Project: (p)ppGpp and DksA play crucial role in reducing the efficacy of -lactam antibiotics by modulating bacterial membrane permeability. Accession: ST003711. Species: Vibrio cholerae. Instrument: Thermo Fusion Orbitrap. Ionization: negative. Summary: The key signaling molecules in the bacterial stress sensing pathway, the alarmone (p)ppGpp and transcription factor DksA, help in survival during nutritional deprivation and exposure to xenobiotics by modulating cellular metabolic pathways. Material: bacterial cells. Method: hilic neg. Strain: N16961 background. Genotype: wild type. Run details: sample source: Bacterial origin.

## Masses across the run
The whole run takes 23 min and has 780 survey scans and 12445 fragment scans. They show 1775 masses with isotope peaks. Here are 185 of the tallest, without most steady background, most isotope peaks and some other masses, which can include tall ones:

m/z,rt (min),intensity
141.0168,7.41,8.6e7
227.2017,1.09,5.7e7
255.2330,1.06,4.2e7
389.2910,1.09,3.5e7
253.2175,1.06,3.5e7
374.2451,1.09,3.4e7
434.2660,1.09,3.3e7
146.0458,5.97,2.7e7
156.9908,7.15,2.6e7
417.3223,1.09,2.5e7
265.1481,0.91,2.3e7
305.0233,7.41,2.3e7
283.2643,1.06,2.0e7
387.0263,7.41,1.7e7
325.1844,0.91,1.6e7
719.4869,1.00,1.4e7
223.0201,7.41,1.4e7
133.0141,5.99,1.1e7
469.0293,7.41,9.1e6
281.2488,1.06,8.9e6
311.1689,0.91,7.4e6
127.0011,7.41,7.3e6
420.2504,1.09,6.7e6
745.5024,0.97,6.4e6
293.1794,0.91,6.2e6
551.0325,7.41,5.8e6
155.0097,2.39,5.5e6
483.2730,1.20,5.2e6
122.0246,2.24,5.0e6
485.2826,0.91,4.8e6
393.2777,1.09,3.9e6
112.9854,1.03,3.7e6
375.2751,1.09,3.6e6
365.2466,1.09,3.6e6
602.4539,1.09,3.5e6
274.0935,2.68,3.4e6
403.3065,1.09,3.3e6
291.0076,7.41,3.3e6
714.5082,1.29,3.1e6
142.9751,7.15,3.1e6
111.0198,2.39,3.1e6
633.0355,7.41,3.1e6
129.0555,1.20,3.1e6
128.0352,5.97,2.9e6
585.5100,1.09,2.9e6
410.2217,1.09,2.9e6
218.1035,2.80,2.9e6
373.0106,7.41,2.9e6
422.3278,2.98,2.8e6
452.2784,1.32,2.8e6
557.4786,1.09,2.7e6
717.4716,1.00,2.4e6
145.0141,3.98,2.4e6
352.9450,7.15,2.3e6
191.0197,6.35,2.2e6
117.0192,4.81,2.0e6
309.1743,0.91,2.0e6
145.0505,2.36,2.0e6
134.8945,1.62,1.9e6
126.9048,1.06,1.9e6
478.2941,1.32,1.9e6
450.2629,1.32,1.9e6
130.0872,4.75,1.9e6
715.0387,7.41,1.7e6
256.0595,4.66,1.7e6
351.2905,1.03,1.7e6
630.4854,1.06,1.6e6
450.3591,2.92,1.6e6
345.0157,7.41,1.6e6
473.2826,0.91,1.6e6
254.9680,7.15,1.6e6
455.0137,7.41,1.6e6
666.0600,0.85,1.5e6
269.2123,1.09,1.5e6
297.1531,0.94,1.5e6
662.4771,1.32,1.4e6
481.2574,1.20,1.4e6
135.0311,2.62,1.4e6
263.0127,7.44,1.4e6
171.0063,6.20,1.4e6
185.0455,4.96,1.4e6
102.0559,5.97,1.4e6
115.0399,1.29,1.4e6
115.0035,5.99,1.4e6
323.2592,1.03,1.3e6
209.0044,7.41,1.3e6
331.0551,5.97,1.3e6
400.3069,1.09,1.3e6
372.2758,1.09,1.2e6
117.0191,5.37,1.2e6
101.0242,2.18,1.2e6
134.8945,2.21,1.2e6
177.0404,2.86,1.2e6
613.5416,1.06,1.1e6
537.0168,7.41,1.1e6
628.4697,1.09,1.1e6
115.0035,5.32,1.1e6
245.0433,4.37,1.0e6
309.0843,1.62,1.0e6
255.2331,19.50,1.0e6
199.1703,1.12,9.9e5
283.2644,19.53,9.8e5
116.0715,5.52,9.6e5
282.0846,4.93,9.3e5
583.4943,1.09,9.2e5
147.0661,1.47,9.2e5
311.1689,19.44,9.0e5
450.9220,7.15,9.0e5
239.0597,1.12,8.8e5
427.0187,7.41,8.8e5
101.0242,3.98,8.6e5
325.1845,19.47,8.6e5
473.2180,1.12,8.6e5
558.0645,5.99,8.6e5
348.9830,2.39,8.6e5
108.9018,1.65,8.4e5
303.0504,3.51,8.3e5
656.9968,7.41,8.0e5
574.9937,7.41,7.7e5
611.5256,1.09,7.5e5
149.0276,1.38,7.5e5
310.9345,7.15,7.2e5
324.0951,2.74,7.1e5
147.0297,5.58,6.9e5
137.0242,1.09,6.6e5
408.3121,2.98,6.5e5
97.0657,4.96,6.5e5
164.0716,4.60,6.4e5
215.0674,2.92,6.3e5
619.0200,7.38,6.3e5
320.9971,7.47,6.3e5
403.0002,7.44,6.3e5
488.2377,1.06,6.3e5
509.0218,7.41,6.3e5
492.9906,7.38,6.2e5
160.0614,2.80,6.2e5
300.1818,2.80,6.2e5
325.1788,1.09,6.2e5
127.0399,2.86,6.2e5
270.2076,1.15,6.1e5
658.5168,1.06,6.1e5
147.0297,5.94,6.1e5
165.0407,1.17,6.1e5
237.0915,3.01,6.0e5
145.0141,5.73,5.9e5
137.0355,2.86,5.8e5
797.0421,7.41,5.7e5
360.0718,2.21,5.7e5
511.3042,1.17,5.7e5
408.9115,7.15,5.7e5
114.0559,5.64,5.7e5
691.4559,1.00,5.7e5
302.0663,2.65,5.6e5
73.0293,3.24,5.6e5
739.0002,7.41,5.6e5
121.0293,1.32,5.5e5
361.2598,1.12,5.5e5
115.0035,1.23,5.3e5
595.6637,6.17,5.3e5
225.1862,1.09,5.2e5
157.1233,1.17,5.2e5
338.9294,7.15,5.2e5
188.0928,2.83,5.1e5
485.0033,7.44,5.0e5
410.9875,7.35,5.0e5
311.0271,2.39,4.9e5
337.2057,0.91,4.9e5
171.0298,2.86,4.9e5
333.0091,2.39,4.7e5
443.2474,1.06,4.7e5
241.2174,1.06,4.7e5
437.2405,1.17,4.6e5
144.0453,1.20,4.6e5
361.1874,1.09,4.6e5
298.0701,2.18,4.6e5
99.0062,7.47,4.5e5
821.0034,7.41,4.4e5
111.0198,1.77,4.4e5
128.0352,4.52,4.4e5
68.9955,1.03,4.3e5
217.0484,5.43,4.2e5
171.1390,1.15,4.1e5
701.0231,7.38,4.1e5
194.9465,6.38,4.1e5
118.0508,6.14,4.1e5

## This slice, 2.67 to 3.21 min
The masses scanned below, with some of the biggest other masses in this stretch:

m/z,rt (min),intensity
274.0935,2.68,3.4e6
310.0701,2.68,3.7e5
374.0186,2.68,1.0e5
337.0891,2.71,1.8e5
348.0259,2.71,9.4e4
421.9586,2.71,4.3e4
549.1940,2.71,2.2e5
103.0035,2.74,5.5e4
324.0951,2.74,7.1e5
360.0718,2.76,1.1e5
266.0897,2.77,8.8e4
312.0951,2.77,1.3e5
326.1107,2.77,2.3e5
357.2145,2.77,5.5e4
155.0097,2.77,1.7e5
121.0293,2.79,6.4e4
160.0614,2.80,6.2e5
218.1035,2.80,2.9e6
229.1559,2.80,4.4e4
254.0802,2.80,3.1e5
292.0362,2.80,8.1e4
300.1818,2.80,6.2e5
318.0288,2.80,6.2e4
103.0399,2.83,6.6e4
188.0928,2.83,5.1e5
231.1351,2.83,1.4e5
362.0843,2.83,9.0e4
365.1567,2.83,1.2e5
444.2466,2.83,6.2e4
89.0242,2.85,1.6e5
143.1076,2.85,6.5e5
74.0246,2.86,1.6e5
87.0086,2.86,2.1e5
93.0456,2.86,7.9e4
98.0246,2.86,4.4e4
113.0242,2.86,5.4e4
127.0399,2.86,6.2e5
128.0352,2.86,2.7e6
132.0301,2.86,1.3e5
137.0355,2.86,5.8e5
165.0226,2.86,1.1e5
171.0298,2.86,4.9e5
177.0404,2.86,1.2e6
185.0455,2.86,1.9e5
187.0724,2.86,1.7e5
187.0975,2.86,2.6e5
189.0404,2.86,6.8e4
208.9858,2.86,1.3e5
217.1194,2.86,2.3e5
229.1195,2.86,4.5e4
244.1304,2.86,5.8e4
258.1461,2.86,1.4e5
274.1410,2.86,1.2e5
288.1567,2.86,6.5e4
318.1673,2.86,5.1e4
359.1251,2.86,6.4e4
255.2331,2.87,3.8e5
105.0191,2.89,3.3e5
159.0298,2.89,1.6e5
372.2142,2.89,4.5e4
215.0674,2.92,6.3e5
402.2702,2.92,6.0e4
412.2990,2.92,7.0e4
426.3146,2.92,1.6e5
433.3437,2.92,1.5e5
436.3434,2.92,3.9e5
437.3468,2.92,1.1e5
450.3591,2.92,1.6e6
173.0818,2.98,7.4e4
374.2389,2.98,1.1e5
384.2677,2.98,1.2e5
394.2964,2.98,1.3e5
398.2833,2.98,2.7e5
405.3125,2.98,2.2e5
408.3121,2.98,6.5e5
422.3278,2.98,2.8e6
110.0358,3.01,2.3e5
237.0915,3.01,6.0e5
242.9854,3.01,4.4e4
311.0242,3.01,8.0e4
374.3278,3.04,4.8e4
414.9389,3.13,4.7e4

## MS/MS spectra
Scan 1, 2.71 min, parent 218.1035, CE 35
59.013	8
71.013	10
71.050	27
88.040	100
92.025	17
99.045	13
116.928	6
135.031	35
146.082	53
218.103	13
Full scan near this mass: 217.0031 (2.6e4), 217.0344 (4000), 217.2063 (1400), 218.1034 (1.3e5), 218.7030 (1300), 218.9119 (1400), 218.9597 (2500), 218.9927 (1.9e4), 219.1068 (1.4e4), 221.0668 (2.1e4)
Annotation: Ion formula C9H16NO5-; adduct and structure open. (p = 0.99).
Fragment ions: 59.013: C2H3O2- | 71.013: C3H3O2- | 71.050: C4H7O- | 88.040: C3H6NO2- | 99.045: C5H7O2- | 146.082: C6H12NO3- (loss of C3H4O2) | 218.103: C9H16NO5- precursor

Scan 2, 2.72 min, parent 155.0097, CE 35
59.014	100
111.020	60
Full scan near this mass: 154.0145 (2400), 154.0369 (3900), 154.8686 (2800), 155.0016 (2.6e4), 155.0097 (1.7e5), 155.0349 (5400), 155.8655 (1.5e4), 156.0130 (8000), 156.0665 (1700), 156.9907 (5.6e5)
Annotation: Ion formula C5H3N2O4-; adduct and structure open. (p = 1.00).
Fragment ions: 59.014: C2H3O2- (loss of C3N2O2) | 111.020: C4H3N2O2- (loss of CO2)

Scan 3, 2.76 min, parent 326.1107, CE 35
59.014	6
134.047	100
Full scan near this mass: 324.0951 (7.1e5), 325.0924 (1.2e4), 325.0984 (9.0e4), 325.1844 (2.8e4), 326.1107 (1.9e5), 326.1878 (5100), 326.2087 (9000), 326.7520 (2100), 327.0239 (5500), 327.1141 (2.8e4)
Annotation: [M+CH3COO]- of C10H13N5O4, probably Adenosine, Nc1ncnc2c1ncn2C1OC(CO)C(O)C1O. (p = 0.72). Class: Purine nucleosides.
Fragment ions: 59.014: C2H3O2- | 134.047: C5H4N5- deprotonated adenine
Candidates for C10H13N5O4 [M+CH3COO]-, with the chance of each: Adenosine, Nc1ncnc2c1ncn2C1OC(CO)C(O)C1O 0.72 | not listed 0.28

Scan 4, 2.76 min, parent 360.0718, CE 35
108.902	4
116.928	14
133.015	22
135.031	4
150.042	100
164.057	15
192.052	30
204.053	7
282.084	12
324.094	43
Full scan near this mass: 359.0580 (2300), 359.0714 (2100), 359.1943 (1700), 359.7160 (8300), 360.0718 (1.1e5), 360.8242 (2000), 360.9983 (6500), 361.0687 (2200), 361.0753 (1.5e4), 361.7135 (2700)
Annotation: Ion C12H15ClN5O6-, likely [M+Cl]- of C12H15N5O6; structure open. (p = 0.97). Class: Purine nucleosides.
Fragment ions: 135.031: C5H3N4O- | 150.042: C5H4N5O- | 164.057: C6H6N5O- | 192.052: C7H6N5O2- | 204.053: C8H6N5O2- | 282.084: C10H12N5O5- (loss of C2H3ClO) | 324.094: C12H14N5O6- (loss of HCl)
Candidates for C12H15N5O6 [M+Cl]-, with the chance of each: CC(=O)OCC1OC(n2cnc3c(=O)[nH]c(N)nc32)C(O)C1O 0.18 | CC(=O)Nc1nc2c(ncn2C2OC(CO)C(O)C2O)c(=O)[nH]1 0.06 | not listed 0.76

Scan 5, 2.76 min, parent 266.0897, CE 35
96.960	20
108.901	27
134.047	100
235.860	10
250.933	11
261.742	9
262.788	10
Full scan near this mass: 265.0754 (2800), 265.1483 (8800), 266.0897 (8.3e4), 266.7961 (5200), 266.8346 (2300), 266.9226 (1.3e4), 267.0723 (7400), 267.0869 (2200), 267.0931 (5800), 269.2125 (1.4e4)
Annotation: Elutes with scan 3, and together they fit one molecule, C10H13N5O4, as [M+CH3COO]- there and [M-H]- here. Tentatively Adenosine, Nc1ncnc2c1ncn2C1OC(CO)C(O)C1O or a related isomer (C10H13N5O4, [M-H]-). (p = 0.65).
Fragment ions: 134.047: C5H4N5-
Candidates for C10H13N5O4 [M-H]-, with the chance of each: Adenosine, Nc1ncnc2c1ncn2C1OC(CO)C(O)C1O 0.29 | 2-(hydroxymethyl)-5-(2-imino-1H-purin-9-yl)oxolane-3,4-diol, N=c1nc2c(c[nH]1)ncn2C1OC(CO)C(O)C1O 0.04 | not listed 0.67

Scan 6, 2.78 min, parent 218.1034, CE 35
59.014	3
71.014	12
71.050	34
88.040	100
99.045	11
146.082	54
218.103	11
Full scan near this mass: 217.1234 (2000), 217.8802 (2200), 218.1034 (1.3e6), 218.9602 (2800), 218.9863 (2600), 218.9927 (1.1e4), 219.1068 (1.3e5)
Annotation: Putatively pantothenic acid (C9H17NO5, [M-H]-): CC(C)(CO)C(O)C(=O)NCCC(=O)O. Belongs to Organooxygen compounds.
Fragment ions: 59.014: C2H3O2- acetate or sugar cross-ring ion | 71.014: C3H3O2- | 71.050: C4H7O- from *C(C)(C)CO | 88.040: C3H6NO2- | 99.045: C5H7O2- | 146.082: C6H12NO3- from *NC(=O)C(O)C(C)(C)CO | 218.103: C9H16NO5- precursor

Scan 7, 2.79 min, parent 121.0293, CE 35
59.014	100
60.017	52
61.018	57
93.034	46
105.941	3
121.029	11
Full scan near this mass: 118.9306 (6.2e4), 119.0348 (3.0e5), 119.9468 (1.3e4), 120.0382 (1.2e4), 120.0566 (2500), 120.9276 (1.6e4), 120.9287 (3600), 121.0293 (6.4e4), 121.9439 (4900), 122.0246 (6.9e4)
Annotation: Ion C7H5O2-, likely [M-H]- of C7H6O2; structure open.

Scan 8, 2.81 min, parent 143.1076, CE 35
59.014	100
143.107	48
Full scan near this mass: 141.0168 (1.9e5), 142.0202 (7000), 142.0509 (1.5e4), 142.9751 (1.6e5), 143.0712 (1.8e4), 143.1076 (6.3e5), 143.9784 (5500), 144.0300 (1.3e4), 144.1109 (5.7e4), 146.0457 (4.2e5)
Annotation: Ion C8H15O2-, likely [M-H]- of C8H16O2; structure open. (p = 0.95).
Fragment ions: 59.014: C2H3O2- (loss of C6H12) | 143.107: C8H15O2- precursor
Candidates for C8H16O2 [M-H]-, with the chance of each: Hexyl acetate, CCCCCCOC(C)=O 0.25 | not listed 0.75

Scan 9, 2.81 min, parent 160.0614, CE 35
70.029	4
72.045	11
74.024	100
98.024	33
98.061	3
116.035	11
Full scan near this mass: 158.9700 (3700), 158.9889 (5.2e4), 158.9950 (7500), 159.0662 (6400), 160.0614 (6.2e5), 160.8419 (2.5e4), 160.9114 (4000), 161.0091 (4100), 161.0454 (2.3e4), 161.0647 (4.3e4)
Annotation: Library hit: CC(=O)NC(C(=O)O)C(C)O; C6H11NO4; [M-H]-.
Fragment ions: 70.029: C3H4NO- (loss of C3H6O3) | 72.045: C3H6NO- (loss of C3H4O3) | 74.024: C2H4NO2- glycinate | 98.024: C4H4NO2- (loss of C2H6O2) | 116.035: C4H6NO3- (loss of C2H4O)

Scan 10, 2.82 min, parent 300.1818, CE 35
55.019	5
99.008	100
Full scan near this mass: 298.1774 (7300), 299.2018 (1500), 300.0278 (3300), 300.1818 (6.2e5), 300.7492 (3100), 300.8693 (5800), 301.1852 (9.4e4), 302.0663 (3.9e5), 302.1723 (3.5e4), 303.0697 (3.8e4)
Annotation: Ion C15H26NO5-, likely [M-H]- of C15H27NO5; structure open. (p = 0.97).
Fragment ions: 55.019: C3H3O- | 99.008: C4H3O3-

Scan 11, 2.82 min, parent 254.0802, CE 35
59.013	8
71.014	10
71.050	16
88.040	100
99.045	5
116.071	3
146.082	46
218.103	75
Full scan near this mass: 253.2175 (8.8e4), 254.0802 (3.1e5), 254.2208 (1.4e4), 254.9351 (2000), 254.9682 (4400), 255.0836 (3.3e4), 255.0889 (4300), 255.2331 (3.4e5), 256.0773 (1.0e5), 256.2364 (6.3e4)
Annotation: Comes out with scan 6, and the two masses fit one molecule, C9H17NO5, as [M-H]- there and [M+Cl]- here. pantothenic acid, CC(C)(CO)C(O)C(=O)NCCC(=O)O; C9H17NO5, [M+Cl]-. No standard was run. (p = 0.97). Class: Organooxygen compounds.
Fragment ions: 59.013: C2H3O2- acetate or sugar cross-ring ion | 71.014: C3H3O2- | 71.050: C4H7O- from *C(C)(C)CO | 88.040: C3H6NO2- | 99.045: C5H7O2- | 146.082: C6H12NO3- from *NC(=O)C(O)C(C)(C)CO | 218.103: C9H16NO5- (loss of HCl)
Candidates for C9H17NO5 [M+Cl]-, with the chance of each: pantothenic acid, CC(C)(CO)C(O)C(=O)NCCC(=O)O 0.97 | not listed 0.03

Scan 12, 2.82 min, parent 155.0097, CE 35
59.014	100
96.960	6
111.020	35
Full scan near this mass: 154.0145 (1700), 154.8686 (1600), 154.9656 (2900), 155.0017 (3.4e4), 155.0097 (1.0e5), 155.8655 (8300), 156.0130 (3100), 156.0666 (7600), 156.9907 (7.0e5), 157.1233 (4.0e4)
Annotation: Ion formula C5H3N2O4-; adduct and structure open. (p = 1.00).
Fragment ions: 59.014: C2H3O2- (loss of C3N2O2) | 111.020: C4H3N2O2- (loss of CO2)

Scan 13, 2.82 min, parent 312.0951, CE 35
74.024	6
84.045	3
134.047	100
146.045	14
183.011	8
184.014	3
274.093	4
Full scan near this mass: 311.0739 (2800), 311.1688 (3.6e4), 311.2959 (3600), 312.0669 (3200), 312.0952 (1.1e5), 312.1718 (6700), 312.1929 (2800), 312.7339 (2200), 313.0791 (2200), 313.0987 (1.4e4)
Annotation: Elutes with scan 3, and together they fit one molecule, C10H13N5O4, as [M+CH3COO]- there and [M+HCOO]- here. So this ion is probably C11H14N5O6-.
Fragment ions: 74.024: C2H4NO2- | 134.047: C5H4N5- | 146.045: C5H8NO4-

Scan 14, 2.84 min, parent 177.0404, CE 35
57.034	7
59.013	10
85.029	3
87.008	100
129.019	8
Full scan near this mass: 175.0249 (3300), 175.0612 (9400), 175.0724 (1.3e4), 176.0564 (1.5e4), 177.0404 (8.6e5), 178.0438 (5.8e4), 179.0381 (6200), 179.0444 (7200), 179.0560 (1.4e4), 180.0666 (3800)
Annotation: C6H10O6, seen as [M-H]-. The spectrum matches 2-keto-3-deoxy-d-gluconic acid, O=C(O)C(=O)CC(O)C(O)CO (MSI level 2). Compound class: Keto acids and derivatives.
Fragment ions: 57.034: C3H5O- | 59.013: C2H3O2- acetate or sugar cross-ring ion | 85.029: C4H5O2- (loss of C2H4O4) | 87.008: C3H3O3- (loss of C3H6O3) | 129.019: C5H5O4- (loss of CH4O2)

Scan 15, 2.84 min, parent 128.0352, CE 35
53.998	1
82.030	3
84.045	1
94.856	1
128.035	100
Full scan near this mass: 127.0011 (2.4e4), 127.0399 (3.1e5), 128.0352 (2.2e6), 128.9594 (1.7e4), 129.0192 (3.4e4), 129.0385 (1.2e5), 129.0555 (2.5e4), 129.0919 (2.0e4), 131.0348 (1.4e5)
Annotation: Ion formula C5H6NO3-; adduct and structure open. (p = 1.00).
Fragment ions: 53.998: C2NO- (loss of C3H6O2) | 82.030: C4H4NO- (loss of CH2O2) | 84.045: C4H6NO- (loss of CO2) | 128.035: C5H6NO3- precursor

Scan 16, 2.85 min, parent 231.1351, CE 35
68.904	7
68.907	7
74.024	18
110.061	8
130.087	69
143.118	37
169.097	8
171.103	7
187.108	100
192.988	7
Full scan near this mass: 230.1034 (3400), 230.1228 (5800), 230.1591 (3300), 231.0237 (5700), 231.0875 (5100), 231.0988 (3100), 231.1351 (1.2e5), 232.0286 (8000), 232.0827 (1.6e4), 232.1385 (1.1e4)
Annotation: Ion C10H19N2O4-, likely [M-H]- of C10H20N2O4; structure open. (p = 0.96). Class: Carboxylic acids and derivatives.
Fragment ions: 74.024: C2H4NO2- | 110.061: C6H8NO- | 130.087: C6H12NO2- | 143.118: C7H15N2O- (loss of C3H4O3) | 169.097: C8H13N2O2- (loss of C2H6O2) | 171.103: C9H15O3- (loss of CH4N2O) | 187.108: C8H15N2O3- (loss of C2H4O)

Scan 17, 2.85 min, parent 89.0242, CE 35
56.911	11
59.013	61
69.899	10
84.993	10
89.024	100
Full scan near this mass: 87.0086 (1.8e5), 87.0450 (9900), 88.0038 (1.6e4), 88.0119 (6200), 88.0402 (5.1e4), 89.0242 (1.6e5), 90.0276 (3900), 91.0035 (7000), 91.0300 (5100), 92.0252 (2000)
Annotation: Ion formula probably C3H5O3-. Another ion of the same compound would help confirm this. (p = 0.55).
Fragment ions: 59.013: C2H3O2- (loss of CH2O) | 89.024: C3H5O3- precursor

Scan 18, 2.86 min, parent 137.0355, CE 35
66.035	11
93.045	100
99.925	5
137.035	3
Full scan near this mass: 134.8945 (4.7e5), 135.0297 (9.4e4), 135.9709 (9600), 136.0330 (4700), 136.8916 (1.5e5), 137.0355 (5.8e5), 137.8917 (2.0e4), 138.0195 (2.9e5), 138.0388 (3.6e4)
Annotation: Ion C6H5N2O2-, likely [M-H]- of C6H6N2O2; structure open. (p = 0.94).
Fragment ions: 66.035: C4H4N- (loss of C2HNO2) | 93.045: C5H5N2- (loss of CO2) | 137.035: C6H5N2O2- precursor
Candidates for C6H6N2O2 [M-H]-, with the chance of each: 2-aminonicotinic acid, Nc1ncccc1C(=O)O 0.25 | Urocanic acid, O=C(O)C=Cc1cnc[nH]1 0.11 | 6-aminonicotinic acid, Nc1ccc(C(=O)O)cn1 0.05 | not listed 0.59

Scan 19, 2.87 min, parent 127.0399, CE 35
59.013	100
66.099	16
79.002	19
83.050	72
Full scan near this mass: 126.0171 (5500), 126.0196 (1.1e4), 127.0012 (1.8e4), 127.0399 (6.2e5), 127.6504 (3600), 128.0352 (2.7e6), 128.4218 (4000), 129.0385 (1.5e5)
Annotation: Ion formula C6H7O3-; adduct and structure open. (p = 0.96).
Fragment ions: 59.013: C2H3O2- (loss of C4H4O) | 83.050: C5H7O- (loss of CO2)

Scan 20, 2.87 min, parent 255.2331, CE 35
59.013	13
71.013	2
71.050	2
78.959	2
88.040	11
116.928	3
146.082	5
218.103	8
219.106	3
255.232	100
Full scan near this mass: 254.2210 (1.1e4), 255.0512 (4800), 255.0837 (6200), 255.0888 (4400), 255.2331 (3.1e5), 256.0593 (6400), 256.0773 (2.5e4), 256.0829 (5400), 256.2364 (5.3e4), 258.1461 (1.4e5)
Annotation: Ion C16H31O2-, likely [M-H]- of C16H32O2; structure open.

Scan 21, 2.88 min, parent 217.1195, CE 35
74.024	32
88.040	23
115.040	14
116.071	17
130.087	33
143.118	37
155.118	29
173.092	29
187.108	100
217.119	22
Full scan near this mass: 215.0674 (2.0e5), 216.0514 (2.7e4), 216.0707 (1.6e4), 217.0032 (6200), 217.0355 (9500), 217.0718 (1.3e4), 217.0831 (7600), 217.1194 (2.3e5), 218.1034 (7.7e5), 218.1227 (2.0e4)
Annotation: Ion C9H17N2O4-, likely [M-H]- of C9H18N2O4; structure open. (p = 0.96). Class: Carboxylic acids and derivatives.
Fragment ions: 74.024: C2H4NO2- | 88.040: C3H6NO2- | 115.040: C5H7O3- | 116.071: C5H10NO2- | 130.087: C6H12NO2- (loss of C3H5NO2) | 143.118: C7H15N2O- (loss of C2H2O3) | 155.118: C8H15N2O- (loss of CH2O3) | 173.092: C7H13N2O3- (loss of C2H4O) | 187.108: C8H15N2O3- (loss of CH2O) | 217.119: C9H17N2O4- precursor
Candidates for C9H18N2O4 [M-H]-, with the chance of each: Leu-Ser, CC(C)CC(N)C(=O)NC(CO)C(=O)O 0.16 | isoleucylserine, CCC(C)C(N)C(=O)NC(CO)C(=O)O 0.11 | not listed 0.73

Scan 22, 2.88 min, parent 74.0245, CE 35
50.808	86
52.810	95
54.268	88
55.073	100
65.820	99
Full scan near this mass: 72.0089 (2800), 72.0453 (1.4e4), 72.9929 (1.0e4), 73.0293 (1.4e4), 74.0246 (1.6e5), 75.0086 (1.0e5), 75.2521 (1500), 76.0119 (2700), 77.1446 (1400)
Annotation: Elutes with scan 16, which has this ion among its fragments, so it may be a piece formed before the scan. Going by this scan only: Ion formula C2H4NO2-; adduct and structure open. May be an in-source fragment. Some main peaks are unassigned, so the spectrum may be mixed.

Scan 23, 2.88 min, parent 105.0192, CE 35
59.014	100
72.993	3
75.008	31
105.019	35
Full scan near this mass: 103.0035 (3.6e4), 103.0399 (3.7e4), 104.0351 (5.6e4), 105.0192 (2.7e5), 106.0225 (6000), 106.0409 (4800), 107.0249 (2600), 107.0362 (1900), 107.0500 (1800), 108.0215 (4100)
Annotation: Ion formula C3H5O4-; adduct and structure open. (p = 1.00).
Fragment ions: 59.014: C2H3O2- (loss of CH2O2) | 75.008: C2H3O3- (loss of CH2O) | 105.019: C3H5O4- precursor

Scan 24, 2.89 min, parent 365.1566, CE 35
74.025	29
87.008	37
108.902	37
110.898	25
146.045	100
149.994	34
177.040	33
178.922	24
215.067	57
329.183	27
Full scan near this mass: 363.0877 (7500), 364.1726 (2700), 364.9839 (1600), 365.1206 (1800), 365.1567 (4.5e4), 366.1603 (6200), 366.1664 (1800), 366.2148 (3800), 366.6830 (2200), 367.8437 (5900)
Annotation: Not annotated.

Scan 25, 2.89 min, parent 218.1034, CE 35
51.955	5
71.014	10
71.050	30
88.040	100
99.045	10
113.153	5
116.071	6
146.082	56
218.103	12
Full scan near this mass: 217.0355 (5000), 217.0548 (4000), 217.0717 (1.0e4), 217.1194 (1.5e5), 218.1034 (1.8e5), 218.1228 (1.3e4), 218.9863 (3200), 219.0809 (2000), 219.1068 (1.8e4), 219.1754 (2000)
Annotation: [M-H]-, C9H17NO5, OCC(C)(C)C(O)C(=O)NCCC(=O)O, pantothenic acid [level 2]. Belongs to Organic oxygen compounds / Organooxygen compounds.
Fragment ions: 71.014: C3H3O2- | 71.050: C4H7O- from *C(C)(C)CO | 88.040: C3H6NO2- | 99.045: C5H7O2- | 116.071: C5H10NO2- | 146.082: C6H12NO3- from *NC(=O)C(O)C(C)(C)CO | 218.103: C9H16NO5- precursor

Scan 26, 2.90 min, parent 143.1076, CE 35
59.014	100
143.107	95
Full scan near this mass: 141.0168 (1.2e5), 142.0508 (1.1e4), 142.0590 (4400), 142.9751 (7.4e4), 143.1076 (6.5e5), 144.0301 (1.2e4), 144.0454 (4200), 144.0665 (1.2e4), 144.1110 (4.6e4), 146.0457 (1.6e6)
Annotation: Ion C8H15O2-, likely [M-H]- of C8H16O2; structure open. (p = 0.81).
Fragment ions: 59.014: C2H3O2- (loss of C6H12) | 143.107: C8H15O2- precursor
Candidates for C8H16O2 [M-H]-, with the chance of each: Hexyl acetate, CCCCCCOC(C)=O 0.25 | not listed 0.75

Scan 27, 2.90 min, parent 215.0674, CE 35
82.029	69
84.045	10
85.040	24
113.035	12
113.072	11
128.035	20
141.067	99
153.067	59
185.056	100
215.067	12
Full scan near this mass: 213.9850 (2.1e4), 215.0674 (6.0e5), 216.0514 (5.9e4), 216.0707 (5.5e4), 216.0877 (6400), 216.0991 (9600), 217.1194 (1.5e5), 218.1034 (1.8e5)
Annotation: Ion formula C8H11N2O5-; adduct and structure open. (p = 1.00). Class: Carboxylic acids and derivatives.
Fragment ions: 82.029: C4H4NO- | 84.045: C4H6NO- | 85.040: C3H5N2O- | 113.035: C4H5N2O2- | 113.072: C5H9N2O- | 128.035: C5H6NO3- (loss of C3H5NO2) | 141.067: C6H9N2O2- (loss of C2H2O3) | 153.067: C7H9N2O2- (loss of CH2O3) | 185.056: C7H9N2O4- (loss of CH2O) | 215.067: C8H11N2O5- precursor

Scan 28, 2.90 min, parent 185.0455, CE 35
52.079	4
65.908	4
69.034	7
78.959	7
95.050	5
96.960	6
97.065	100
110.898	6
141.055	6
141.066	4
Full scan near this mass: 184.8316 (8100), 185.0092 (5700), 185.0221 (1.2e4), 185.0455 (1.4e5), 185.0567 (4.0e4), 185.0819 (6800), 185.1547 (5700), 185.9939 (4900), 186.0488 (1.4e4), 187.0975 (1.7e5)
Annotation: Ion C8H9O5-, likely [M-H]- of C8H10O5; structure open. (p = 0.94).
Fragment ions: 69.034: C4H5O- | 95.050: C6H7O- (loss of C2H2O4) | 97.065: C6H9O- (loss of C2O4) | 141.055: C7H9O3- (loss of CO2)
Candidates for C8H10O5 [M-H]-, with the chance of each: 3-(2-hydroxy-4-methyl-5-oxo-2H-furan-3-yl)propanoic acid, CC1=C(CCC(=O)O)C(O)OC1=O 0.10 | not listed 0.90

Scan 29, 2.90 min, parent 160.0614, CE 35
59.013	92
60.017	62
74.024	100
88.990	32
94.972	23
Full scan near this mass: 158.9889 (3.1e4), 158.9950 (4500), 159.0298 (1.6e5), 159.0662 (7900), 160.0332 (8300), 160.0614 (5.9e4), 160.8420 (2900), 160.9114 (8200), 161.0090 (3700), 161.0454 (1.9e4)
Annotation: Ion C6H10NO4-, likely [M-H]- of C6H11NO4; structure open. (p = 0.84).
Fragment ions: 59.013: C2H3O2- | 74.024: C2H4NO2- (loss of C4H6O2)
Candidates for C6H11NO4 [M-H]-, with the chance of each: O-Acetyl-L-homoserine, CC(=O)OCCC(N)C(=O)O 0.18 | N-acetyl-threonine, CC(=O)NC(C(=O)O)C(C)O 0.07 | 3,4-dihydroxy-5-(hydroxymethyl)piperidin-2-one, O=C1NCC(CO)C(O)C1O 0.04 | not listed 0.71

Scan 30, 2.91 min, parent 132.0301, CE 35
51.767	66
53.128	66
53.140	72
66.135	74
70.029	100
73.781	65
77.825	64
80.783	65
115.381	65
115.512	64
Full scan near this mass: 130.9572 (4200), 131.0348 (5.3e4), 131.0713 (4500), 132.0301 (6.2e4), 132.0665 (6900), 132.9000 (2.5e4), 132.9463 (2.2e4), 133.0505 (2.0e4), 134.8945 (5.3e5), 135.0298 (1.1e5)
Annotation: Ion formula C4H6NO4-; adduct and structure open. A better scan would help confirm this. Some main peaks are unassigned, so the spectrum may be mixed.

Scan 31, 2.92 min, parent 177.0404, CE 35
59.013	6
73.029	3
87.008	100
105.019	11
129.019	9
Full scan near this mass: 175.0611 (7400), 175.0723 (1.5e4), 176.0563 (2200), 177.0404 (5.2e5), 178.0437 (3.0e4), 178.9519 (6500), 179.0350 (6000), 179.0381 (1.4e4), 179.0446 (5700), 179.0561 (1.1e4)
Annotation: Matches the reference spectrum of 2-keto-3-deoxy-d-gluconic acid. Formula C6H10O6, ion [M-H]-, structure O=C(O)C(=O)CC(O)C(O)CO. Belongs to Organic acids and derivatives > Keto acids and derivatives.
Fragment ions: 59.013: C2H3O2- acetate or sugar cross-ring ion | 73.029: C3H5O2- | 87.008: C3H3O3- (loss of C3H6O3) | 129.019: C5H5O4- (loss of CH4O2)

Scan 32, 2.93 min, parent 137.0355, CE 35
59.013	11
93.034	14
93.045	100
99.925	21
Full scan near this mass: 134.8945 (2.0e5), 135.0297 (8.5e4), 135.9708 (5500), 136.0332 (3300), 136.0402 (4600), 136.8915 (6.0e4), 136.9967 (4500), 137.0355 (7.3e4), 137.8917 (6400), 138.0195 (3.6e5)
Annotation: Ion formula C6H5N2O2-; adduct and structure open. (p = 0.99).
Fragment ions: 59.013: C2H3O2- (loss of C4H2N2) | 93.045: C5H5N2- (loss of CO2)

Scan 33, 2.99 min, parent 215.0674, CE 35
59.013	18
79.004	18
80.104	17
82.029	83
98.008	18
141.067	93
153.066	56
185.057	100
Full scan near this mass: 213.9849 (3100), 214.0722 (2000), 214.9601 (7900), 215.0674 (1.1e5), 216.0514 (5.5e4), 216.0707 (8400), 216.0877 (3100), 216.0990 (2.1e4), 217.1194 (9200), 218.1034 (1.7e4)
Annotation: Ion C8H11N2O5-, likely [M-H]- of C8H12N2O5; structure open. (p = 0.99). Class: Carboxylic acids and derivatives.
Fragment ions: 59.013: C2H3O2- | 82.029: C4H4NO- | 141.067: C6H9N2O2- (loss of C2H2O3) | 153.066: C7H9N2O2- (loss of CH2O3) | 185.057: C7H9N2O4- (loss of CH2O)
Candidates for C8H12N2O5 [M-H]-, with the chance of each: O=C1CCC(C(=O)NC(CO)C(=O)O)N1 0.25 | not listed 0.75

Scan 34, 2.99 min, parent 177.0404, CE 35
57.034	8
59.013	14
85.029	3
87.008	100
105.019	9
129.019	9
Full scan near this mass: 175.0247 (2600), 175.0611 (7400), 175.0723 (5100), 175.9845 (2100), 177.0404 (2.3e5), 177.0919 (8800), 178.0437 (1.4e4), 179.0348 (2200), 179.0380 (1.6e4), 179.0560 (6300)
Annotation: Putatively 2-keto-3-deoxy-d-gluconic acid (C6H10O6, [M-H]-): O=C(O)C(=O)CC(O)C(O)CO. (Keto acids and derivatives).
Fragment ions: 57.034: C3H5O- | 59.013: C2H3O2- acetate or sugar cross-ring ion | 85.029: C4H5O2- (loss of C2H4O4) | 87.008: C3H3O3- (loss of C3H6O3) | 129.019: C5H5O4- (loss of CH4O2)

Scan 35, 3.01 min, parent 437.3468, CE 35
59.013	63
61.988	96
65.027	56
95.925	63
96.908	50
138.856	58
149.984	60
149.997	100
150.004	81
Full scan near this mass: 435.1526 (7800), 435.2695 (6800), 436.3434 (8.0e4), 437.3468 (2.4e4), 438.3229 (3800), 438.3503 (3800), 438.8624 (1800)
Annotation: Ion formula probably C26H46NO4-. What was isolated is the M+1 isotope of that ion.

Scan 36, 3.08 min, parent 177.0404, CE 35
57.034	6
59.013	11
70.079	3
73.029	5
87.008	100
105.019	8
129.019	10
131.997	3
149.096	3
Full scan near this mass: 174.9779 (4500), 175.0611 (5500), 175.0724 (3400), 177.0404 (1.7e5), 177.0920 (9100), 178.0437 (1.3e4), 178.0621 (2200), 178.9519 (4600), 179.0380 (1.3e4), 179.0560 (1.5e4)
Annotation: [M-H]-, C6H10O6, O=C(O)C(=O)CC(O)C(O)CO, 2-keto-3-deoxy-d-gluconic acid [level 2]. Belongs to Organic acids and derivatives / Keto acids and derivatives.
Fragment ions: 57.034: C3H5O- | 59.013: C2H3O2- acetate or sugar cross-ring ion | 73.029: C3H5O2- | 87.008: C3H3O3- (loss of C3H6O3) | 129.019: C5H5O4- (loss of CH4O2)

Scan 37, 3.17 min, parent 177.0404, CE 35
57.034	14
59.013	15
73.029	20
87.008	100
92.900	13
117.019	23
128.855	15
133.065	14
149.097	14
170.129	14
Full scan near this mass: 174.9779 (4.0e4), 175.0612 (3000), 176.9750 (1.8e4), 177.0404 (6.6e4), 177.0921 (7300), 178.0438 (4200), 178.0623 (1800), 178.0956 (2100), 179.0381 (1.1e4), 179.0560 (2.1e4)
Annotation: Ion formula C6H9O6-; adduct and structure open. A better scan would help confirm this. (p = 0.97).
Fragment ions: 57.034: C3H5O- | 59.013: C2H3O2- | 73.029: C3H5O2- | 87.008: C3H3O3- (loss of C3H6O3) | 117.019: C4H5O4- (loss of C2H4O2)

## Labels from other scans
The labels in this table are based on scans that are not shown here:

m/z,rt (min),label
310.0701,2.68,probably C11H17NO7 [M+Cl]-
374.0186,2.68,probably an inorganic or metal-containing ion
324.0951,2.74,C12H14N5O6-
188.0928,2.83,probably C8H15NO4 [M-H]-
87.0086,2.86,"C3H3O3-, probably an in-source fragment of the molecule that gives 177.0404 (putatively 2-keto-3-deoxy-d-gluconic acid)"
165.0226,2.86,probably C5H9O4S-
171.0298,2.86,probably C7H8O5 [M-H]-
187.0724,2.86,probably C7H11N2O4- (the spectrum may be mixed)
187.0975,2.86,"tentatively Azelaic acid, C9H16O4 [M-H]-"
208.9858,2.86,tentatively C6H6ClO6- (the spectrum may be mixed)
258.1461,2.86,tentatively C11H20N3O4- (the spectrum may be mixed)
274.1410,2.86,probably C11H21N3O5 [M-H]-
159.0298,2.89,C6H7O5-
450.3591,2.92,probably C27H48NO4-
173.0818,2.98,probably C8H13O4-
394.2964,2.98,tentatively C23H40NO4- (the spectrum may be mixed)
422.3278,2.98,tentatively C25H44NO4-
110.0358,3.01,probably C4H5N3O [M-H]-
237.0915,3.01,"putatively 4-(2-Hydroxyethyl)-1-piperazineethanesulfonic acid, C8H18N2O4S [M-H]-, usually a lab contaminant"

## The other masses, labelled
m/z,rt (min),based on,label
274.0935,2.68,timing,probably [M-H]- of the molecule that gives 310.0701 (C11H17NO7)
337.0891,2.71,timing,probably [M+NO3]- of the molecule that gives 310.0701 (C11H17NO7)
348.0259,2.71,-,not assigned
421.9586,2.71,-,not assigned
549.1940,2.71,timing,probably [2M-H]- of the molecule that gives 310.0701 (C11H17NO7)
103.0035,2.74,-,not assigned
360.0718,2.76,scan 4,probably C12H15N5O6 [M+Cl]-
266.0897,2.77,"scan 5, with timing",probably [M-H]- of the molecule that gives 326.1107 (likely Adenosine)
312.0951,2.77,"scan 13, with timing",probably [M+HCOO]- of the molecule that gives 326.1107 (likely Adenosine)
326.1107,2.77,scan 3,"likely Adenosine, C10H13N5O4 [M+CH3COO]-"
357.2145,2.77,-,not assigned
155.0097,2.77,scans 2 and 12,C5H3N2O4-
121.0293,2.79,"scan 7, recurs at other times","probably C7H6O2 [M-H]- (perhaps background, or a peak's tail)"
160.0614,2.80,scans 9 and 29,"putatively CC(=O)NC(C(=O)O)C(C)O, C6H11NO4 [M-H]-"
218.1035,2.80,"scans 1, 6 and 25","putatively pantothenic acid, C9H17NO5 [M-H]-"
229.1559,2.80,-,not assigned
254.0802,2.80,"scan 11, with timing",probably [M+Cl]- of the molecule that gives 218.1035 (putatively pantothenic acid)
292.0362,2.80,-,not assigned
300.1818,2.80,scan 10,probably C15H27NO5 [M-H]-
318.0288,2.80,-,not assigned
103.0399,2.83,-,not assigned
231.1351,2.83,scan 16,probably C10H20N2O4 [M-H]-
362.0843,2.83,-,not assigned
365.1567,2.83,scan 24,not assigned
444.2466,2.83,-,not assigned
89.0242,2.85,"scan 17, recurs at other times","tentatively C3H5O3- (perhaps background, or a peak's tail)"
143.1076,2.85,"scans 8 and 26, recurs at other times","probably C8H16O2 [M-H]- (perhaps background, or a peak's tail)"
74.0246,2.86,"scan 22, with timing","C2H4NO2-, probably an in-source fragment of the molecule that gives 217.1194 (C9H18N2O4)"
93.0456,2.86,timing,probably an in-source fragment of the molecule that gives 137.0355 (C6H6N2O2)
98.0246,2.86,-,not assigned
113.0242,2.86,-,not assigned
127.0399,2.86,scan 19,C6H7O3-
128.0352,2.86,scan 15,C5H6NO3-
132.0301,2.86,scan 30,probably C4H6NO4- (the spectrum may be mixed)
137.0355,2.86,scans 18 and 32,probably C6H6N2O2 [M-H]-
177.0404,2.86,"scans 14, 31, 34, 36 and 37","putatively 2-keto-3-deoxy-d-gluconic acid, C6H10O6 [M-H]-"
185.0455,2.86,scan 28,probably C8H10O5 [M-H]-
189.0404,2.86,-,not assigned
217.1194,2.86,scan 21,probably C9H18N2O4 [M-H]-
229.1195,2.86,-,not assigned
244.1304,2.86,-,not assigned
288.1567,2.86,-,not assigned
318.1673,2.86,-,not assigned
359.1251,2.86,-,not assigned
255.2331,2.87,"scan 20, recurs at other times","probably C16H32O2 [M-H]- (perhaps background, or a peak's tail)"
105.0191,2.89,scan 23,C3H5O4-
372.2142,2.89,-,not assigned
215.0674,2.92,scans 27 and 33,probably C8H12N2O5 [M-H]-
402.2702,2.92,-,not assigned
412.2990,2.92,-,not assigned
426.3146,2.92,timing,probably [M+Cl]- of the molecule that gives 450.3591 (C25H45NO2)
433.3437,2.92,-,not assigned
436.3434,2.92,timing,probably [M+HCOO]- of the molecule that gives 450.3591 (C25H45NO2)
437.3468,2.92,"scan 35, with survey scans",probably an isotope peak of 436.3434
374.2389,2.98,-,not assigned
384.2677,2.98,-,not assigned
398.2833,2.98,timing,probably [M+Cl]- of the molecule that gives 422.3278 (tentatively C23H41NO2)
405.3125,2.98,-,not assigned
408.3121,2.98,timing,probably [M+HCOO]- of the molecule that gives 422.3278 (tentatively C23H41NO2)
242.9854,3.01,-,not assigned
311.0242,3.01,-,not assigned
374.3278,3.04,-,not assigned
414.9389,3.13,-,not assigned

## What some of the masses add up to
- At 2.68 min, 4 masses probably come from one molecule, C11H17NO7: 310.0701 [M+Cl]-, 274.0935 [M-H]-, 337.0891 [M+NO3]- and 549.1940 [2M-H]-.
- At 2.77 min, 3 masses probably come from one molecule, likely Adenosine (C10H13N5O4): 326.1107 [M+CH3COO]-, 266.0897 [M-H]- and 312.0951 [M+HCOO]-.
- At 2.80 min, 2 masses probably come from one molecule, putatively pantothenic acid (C9H17NO5): 218.1035 [M-H]- and 254.0802 [M+Cl]-.
- At 2.86 min, 2 masses probably come from one molecule, putatively 2-keto-3-deoxy-d-gluconic acid (C6H10O6): 177.0404 [M-H]- and 87.0086 fragment.
- At 2.86 min, 2 masses probably come from one molecule, C6H6N2O2: 137.0355 [M-H]- and 93.0456 fragment.
- At 2.86 min, 2 masses probably come from one molecule, C9H18N2O4: 217.1194 [M-H]- and 74.0246 fragment.
- At 2.92 min, 3 masses probably come from one molecule, C25H45NO2: 450.3591 [M+CH3COO]-, 436.3434 [M+HCOO]- and 426.3146 [M+Cl]-.
- At 2.98 min, 3 masses probably come from one molecule, C23H41NO2: 422.3278 [M+CH3COO]-, 408.3121 [M+HCOO]- and 398.2833 [M+Cl]-.